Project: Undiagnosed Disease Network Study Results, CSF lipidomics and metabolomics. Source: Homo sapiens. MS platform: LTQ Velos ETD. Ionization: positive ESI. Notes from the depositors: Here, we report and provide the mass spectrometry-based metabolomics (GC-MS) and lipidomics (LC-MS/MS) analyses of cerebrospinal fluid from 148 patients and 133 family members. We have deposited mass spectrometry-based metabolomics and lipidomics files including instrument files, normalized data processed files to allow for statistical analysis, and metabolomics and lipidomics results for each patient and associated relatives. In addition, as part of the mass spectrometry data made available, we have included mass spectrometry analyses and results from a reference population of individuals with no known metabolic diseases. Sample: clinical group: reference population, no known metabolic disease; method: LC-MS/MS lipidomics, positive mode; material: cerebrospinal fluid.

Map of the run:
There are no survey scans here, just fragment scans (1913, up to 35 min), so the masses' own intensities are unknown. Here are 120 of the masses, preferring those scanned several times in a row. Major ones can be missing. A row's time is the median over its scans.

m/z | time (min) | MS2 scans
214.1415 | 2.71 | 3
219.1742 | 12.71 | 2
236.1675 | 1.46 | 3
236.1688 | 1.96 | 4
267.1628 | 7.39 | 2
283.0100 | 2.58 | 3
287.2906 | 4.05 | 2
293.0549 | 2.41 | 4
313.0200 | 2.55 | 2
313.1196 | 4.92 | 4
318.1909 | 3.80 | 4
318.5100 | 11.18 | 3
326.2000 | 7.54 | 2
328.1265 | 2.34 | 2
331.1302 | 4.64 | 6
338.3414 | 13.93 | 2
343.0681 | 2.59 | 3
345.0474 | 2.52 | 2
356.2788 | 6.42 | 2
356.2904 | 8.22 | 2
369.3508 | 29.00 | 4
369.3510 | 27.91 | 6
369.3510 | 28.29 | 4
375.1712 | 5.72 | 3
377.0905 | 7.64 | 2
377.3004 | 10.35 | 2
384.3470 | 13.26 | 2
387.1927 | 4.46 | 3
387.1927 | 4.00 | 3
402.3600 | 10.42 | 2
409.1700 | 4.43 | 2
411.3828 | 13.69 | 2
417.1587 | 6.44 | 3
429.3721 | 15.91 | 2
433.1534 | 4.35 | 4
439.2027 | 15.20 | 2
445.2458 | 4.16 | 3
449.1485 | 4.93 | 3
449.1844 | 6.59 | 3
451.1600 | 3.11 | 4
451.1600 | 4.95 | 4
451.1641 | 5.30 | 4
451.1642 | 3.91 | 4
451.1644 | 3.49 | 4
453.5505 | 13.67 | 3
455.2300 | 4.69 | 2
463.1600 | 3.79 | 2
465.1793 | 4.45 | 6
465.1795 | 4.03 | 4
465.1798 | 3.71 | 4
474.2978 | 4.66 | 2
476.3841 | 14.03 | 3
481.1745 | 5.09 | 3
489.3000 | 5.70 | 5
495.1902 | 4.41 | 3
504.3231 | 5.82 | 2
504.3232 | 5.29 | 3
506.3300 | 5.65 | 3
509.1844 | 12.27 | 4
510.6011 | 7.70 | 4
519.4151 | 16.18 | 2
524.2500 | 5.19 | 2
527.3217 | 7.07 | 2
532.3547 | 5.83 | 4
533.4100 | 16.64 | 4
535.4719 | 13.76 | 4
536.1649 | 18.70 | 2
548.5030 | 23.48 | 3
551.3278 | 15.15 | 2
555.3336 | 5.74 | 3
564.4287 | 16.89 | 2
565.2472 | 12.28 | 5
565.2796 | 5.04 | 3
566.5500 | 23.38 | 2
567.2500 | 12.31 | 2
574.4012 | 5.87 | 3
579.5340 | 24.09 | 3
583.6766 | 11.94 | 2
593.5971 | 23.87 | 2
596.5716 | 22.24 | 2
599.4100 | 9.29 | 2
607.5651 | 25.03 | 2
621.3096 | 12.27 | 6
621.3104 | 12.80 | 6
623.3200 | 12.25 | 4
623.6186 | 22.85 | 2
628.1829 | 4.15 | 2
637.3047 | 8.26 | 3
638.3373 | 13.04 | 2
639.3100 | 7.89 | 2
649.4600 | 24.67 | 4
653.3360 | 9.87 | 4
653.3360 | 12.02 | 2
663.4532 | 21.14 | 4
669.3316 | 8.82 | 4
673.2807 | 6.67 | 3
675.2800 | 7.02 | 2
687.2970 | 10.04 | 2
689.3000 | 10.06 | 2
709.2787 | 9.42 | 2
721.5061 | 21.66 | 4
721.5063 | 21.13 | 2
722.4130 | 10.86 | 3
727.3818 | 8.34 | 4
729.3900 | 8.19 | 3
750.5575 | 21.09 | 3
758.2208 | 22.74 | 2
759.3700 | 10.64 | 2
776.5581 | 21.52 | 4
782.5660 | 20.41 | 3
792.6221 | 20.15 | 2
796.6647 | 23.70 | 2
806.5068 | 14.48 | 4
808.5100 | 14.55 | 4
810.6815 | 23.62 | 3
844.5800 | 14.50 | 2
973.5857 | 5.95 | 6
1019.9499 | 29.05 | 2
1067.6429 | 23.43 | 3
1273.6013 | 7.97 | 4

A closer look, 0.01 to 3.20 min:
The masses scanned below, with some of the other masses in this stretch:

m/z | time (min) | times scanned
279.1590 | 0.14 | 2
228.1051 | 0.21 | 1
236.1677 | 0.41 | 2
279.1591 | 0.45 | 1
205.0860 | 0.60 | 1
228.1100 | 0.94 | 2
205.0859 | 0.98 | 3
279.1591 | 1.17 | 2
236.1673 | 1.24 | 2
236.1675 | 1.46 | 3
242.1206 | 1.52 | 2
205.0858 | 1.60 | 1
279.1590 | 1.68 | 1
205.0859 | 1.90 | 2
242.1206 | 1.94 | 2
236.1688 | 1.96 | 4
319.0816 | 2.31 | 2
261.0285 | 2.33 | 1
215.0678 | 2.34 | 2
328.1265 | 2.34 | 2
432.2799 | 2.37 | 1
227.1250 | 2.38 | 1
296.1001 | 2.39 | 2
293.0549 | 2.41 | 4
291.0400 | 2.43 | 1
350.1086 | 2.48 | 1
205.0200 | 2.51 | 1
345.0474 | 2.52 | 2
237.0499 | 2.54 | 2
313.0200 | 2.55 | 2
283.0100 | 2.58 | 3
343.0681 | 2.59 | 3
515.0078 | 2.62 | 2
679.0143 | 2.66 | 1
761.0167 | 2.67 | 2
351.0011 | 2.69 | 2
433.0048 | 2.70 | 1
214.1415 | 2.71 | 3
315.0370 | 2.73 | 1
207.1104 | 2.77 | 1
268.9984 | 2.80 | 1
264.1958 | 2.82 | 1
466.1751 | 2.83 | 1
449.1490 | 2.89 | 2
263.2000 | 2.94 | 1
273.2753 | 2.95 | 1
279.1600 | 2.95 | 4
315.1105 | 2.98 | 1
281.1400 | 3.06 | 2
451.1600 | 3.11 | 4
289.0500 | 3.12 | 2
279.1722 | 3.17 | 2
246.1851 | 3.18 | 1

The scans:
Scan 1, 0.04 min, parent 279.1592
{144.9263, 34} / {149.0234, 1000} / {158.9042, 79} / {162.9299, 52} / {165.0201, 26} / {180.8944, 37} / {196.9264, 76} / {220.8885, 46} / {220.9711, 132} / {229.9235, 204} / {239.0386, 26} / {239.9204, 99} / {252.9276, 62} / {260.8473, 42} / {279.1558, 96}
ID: The ion is C16H23O4+. This scan alone may not settle the call.
Peak formulas, by exact mass: m/z 149.0234 C8H5O3+ loss of C8H18O

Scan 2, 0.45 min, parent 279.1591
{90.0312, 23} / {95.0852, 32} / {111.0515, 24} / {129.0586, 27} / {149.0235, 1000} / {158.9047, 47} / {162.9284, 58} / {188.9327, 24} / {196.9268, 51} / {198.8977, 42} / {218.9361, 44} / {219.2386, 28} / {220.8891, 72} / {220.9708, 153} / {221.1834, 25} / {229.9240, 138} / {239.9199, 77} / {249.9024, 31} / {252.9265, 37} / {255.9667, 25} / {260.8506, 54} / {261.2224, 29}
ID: Ion C16H23O4+, likely [M+H]+ of C16H22O4; structure open. Class: Benzene and substituted derivatives. This scan alone may not settle the call.
Peak formulas, by exact mass: m/z 149.0235 C8H5O3+ loss of C8H18O

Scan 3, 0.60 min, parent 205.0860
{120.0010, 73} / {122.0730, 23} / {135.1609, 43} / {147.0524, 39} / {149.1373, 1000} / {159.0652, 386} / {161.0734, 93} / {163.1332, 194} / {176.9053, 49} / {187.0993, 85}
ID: Ion formula probably C12H13O3+. This scan alone may not settle the call. Much of the strong signal is not assigned to this ion.

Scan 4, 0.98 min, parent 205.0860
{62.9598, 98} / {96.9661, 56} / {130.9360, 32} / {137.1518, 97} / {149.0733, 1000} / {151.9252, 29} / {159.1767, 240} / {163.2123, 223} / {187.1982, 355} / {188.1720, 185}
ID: Ion formula probably C12H13O3+. This scan alone may not settle the call. Much of the strong signal is not assigned to this ion.

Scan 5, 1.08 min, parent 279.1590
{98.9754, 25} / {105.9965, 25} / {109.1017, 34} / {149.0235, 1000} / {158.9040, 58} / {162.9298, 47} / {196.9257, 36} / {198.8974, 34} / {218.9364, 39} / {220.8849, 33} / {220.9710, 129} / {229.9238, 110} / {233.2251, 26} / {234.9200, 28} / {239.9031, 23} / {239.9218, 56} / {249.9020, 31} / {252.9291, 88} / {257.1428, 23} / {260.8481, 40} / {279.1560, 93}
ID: Ion C16H23O4+, likely [M+H]+ of C16H22O4; structure open. This scan alone may not settle the call.
Peak formulas, by exact mass: m/z 149.0235 C8H5O3+ loss of C8H18O

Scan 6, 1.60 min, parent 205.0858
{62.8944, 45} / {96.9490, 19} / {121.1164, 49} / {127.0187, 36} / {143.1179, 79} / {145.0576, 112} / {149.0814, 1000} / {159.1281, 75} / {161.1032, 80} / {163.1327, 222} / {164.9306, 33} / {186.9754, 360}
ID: Ion formula probably C12H13O3+. This scan alone may not settle the call. Much of the strong signal is not assigned to this ion.

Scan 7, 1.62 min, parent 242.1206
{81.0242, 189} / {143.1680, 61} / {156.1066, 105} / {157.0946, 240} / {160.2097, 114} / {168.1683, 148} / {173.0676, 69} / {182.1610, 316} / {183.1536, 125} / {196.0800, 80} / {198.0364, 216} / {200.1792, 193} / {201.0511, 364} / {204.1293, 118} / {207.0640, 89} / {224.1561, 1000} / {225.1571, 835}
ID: Ion formula probably C12H20NO2S+. This scan alone may not settle the call. Much of the strong signal is not assigned to this ion.

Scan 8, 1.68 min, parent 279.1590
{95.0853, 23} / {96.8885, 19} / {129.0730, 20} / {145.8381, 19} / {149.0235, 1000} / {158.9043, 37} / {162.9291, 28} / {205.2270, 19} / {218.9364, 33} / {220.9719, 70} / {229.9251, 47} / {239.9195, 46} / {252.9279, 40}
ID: Ion C16H23O4+, likely [M+H]+ of C16H22O4; structure open. Class: Benzene and substituted derivatives. This scan alone may not settle the call.
Candidates for C16H22O4 [M+H]+, with the chance of each: Dibutyl phthalate, CCCCOC(=O)c1ccccc1C(=O)OCCCC 0.26 | Diisobutyl phthalate, CC(C)COC(=O)c1ccccc1C(=O)OCC(C)C 0.05 | Octyl hydrogen phthalate, CCCCCCCCOC(=O)c1ccccc1C(=O)O 0.05 | Butyl isobutyl phthalate, CCCCOC(=O)c1ccccc1C(=O)OCC(C)C 0.03 | something else 0.61
Peak formulas, by exact mass: m/z 149.0235 C8H5O3+ loss of C8H18O

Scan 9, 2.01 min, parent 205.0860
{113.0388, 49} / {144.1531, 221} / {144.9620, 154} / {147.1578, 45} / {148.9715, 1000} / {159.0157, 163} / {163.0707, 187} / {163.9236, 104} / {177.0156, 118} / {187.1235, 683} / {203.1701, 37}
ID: Ion formula probably C12H13O3+. This scan alone may not settle the call. Much of the strong signal is not assigned to this ion.

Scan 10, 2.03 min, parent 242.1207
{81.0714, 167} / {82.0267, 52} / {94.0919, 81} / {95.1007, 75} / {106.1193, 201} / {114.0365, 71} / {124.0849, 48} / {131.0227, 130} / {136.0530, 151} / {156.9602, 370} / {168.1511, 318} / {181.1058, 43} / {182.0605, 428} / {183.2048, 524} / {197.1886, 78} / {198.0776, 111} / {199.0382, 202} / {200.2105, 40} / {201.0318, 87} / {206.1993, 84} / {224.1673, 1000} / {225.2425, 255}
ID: Ion formula probably C12H20NO2S+. This scan alone may not settle the call. Much of the strong signal is not assigned to this ion.

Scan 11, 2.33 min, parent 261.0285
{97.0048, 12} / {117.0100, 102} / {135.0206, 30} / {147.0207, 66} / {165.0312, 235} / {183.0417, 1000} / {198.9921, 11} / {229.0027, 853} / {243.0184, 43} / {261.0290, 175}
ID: Likely calcium adduct ion: CaC8H13O7+.

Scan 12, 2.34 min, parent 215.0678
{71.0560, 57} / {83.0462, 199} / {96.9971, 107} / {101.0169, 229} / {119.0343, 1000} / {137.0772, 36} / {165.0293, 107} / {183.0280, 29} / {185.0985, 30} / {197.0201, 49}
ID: Ion formula probably C11H12NaO3+. This scan alone may not settle the call. Much of the strong signal is not assigned to this ion.

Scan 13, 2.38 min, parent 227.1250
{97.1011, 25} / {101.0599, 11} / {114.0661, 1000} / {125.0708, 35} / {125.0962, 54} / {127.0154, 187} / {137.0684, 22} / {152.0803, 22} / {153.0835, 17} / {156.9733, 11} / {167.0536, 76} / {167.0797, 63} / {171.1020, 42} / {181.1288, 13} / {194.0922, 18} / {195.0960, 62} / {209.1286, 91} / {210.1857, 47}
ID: Possibly a dimer of the ion at 114.0661. Low-mass fragments fit 114.0661 C4H8N3O+.

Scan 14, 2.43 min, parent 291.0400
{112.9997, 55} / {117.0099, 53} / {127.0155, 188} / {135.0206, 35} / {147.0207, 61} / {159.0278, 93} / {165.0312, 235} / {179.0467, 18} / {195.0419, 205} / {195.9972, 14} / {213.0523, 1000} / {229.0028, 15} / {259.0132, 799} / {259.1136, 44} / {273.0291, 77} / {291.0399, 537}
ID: Likely metal adduct ion.

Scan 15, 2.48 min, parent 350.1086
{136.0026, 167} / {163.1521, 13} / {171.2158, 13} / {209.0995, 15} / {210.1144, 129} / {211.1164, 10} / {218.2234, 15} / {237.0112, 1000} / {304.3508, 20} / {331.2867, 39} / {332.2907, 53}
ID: Formula candidates: C13H20NO10+, score 0.09.

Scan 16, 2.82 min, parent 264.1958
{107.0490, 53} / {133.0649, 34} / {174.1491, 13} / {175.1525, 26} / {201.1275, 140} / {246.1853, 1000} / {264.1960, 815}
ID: Likely Desvenlafaxine, CN(C)CC(c1ccc(O)cc1)C1(O)CCCCC1 (C16H25NO2, [M+H]+). Class: Organooxygen compounds.
Candidates for C16H25NO2 [M+H]+, with the chance of each: Desvenlafaxine, CN(C)CC(c1ccc(O)cc1)C1(O)CCCCC1 0.74 | something else 0.26
Peak formulas, by exact mass: m/z 264.1960 C16H26NO2+ (precursor) | m/z 246.1853 C16H24NO+ loss of H2O | m/z 201.1275 C14H17O+ | m/z 107.0490 C7H7O+ loss of C9H19NO

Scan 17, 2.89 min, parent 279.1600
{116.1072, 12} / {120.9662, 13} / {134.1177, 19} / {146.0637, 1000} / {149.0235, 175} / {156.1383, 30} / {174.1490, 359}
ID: Ion formula probably C16H23O4+. This scan alone may not settle the call.

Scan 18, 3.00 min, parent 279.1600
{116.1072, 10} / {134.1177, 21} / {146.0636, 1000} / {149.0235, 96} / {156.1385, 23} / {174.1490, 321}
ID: Ion formula probably C16H23O4+. This scan alone may not settle the call. Much of the strong signal is not assigned to this ion.

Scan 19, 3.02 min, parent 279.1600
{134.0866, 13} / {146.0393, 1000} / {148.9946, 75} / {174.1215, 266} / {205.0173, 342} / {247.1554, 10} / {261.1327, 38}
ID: Ion formula probably C16H23O4+. This scan alone may not settle the call. Much of the strong signal is not assigned to this ion.

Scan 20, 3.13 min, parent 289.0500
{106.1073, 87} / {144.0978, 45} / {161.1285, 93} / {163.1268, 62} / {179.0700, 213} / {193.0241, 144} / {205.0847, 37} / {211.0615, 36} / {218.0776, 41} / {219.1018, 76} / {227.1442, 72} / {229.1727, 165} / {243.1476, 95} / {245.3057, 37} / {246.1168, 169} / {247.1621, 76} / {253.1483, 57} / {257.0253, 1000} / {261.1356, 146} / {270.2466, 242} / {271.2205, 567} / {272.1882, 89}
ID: Mass differences fit CH4O to 257.0253.

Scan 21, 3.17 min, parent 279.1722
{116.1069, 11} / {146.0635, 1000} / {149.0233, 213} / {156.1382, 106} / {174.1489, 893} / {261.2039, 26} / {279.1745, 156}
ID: Low-mass fragments fit 174.1489 C9H20NO2+, 156.1382 C9H18NO+.

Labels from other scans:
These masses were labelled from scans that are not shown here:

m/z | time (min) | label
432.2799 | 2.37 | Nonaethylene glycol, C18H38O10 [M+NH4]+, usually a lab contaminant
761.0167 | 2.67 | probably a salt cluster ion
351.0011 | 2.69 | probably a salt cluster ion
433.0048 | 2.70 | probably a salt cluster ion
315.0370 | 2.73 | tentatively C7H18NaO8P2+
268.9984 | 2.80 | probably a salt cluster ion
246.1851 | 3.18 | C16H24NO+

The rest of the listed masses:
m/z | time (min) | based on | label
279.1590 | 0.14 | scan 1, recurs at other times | probably C16H23O4+ (perhaps background, or a peak's tail)
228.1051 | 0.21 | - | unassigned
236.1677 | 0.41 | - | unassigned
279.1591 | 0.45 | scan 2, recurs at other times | probably C16H22O4 [M+H]+ (perhaps background, or a peak's tail)
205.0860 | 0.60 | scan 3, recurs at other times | tentatively C12H13O3+ (the spectrum may be mixed) (perhaps background, or a peak's tail)
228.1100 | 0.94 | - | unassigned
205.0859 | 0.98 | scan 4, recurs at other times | tentatively C12H13O3+ (the spectrum may be mixed) (perhaps background, or a peak's tail)
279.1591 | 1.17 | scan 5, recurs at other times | probably C16H22O4 [M+H]+ (perhaps background, or a peak's tail)
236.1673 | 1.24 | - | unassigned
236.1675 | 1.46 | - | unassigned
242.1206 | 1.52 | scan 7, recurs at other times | tentatively C12H20NO2S+ (the spectrum may be mixed) (perhaps background, or a peak's tail)
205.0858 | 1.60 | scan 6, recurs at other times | tentatively C12H13O3+ (the spectrum may be mixed) (perhaps background, or a peak's tail)
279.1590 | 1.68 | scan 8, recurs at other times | probably C16H22O4 [M+H]+ (perhaps background, or a peak's tail)
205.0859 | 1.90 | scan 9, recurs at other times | tentatively C12H13O3+ (the spectrum may be mixed) (perhaps background, or a peak's tail)
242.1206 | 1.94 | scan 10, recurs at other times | tentatively C12H20NO2S+ (the spectrum may be mixed) (perhaps background, or a peak's tail)
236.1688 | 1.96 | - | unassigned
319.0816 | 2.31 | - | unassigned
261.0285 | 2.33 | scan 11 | probably a calcium adduct ion
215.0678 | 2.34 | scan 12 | tentatively C11H12NaO3+ (the spectrum may be mixed)
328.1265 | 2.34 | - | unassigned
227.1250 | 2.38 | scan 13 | unassigned
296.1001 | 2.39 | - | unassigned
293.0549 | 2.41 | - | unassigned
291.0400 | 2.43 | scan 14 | probably a metal adduct ion
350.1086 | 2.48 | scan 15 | unassigned
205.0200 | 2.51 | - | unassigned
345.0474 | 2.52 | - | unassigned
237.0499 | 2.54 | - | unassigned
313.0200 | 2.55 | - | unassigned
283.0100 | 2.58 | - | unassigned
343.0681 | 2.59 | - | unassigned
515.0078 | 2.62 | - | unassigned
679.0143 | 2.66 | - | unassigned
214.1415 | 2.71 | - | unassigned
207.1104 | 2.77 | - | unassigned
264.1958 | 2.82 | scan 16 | likely Desvenlafaxine, C16H25NO2 [M+H]+
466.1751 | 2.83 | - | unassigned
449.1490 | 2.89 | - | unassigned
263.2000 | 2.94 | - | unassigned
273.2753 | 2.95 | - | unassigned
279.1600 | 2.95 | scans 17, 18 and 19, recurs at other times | tentatively C16H23O4+ (perhaps background, or a peak's tail)
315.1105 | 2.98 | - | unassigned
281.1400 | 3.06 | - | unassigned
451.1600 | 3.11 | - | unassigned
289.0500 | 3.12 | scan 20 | unassigned
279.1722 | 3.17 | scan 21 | unassigned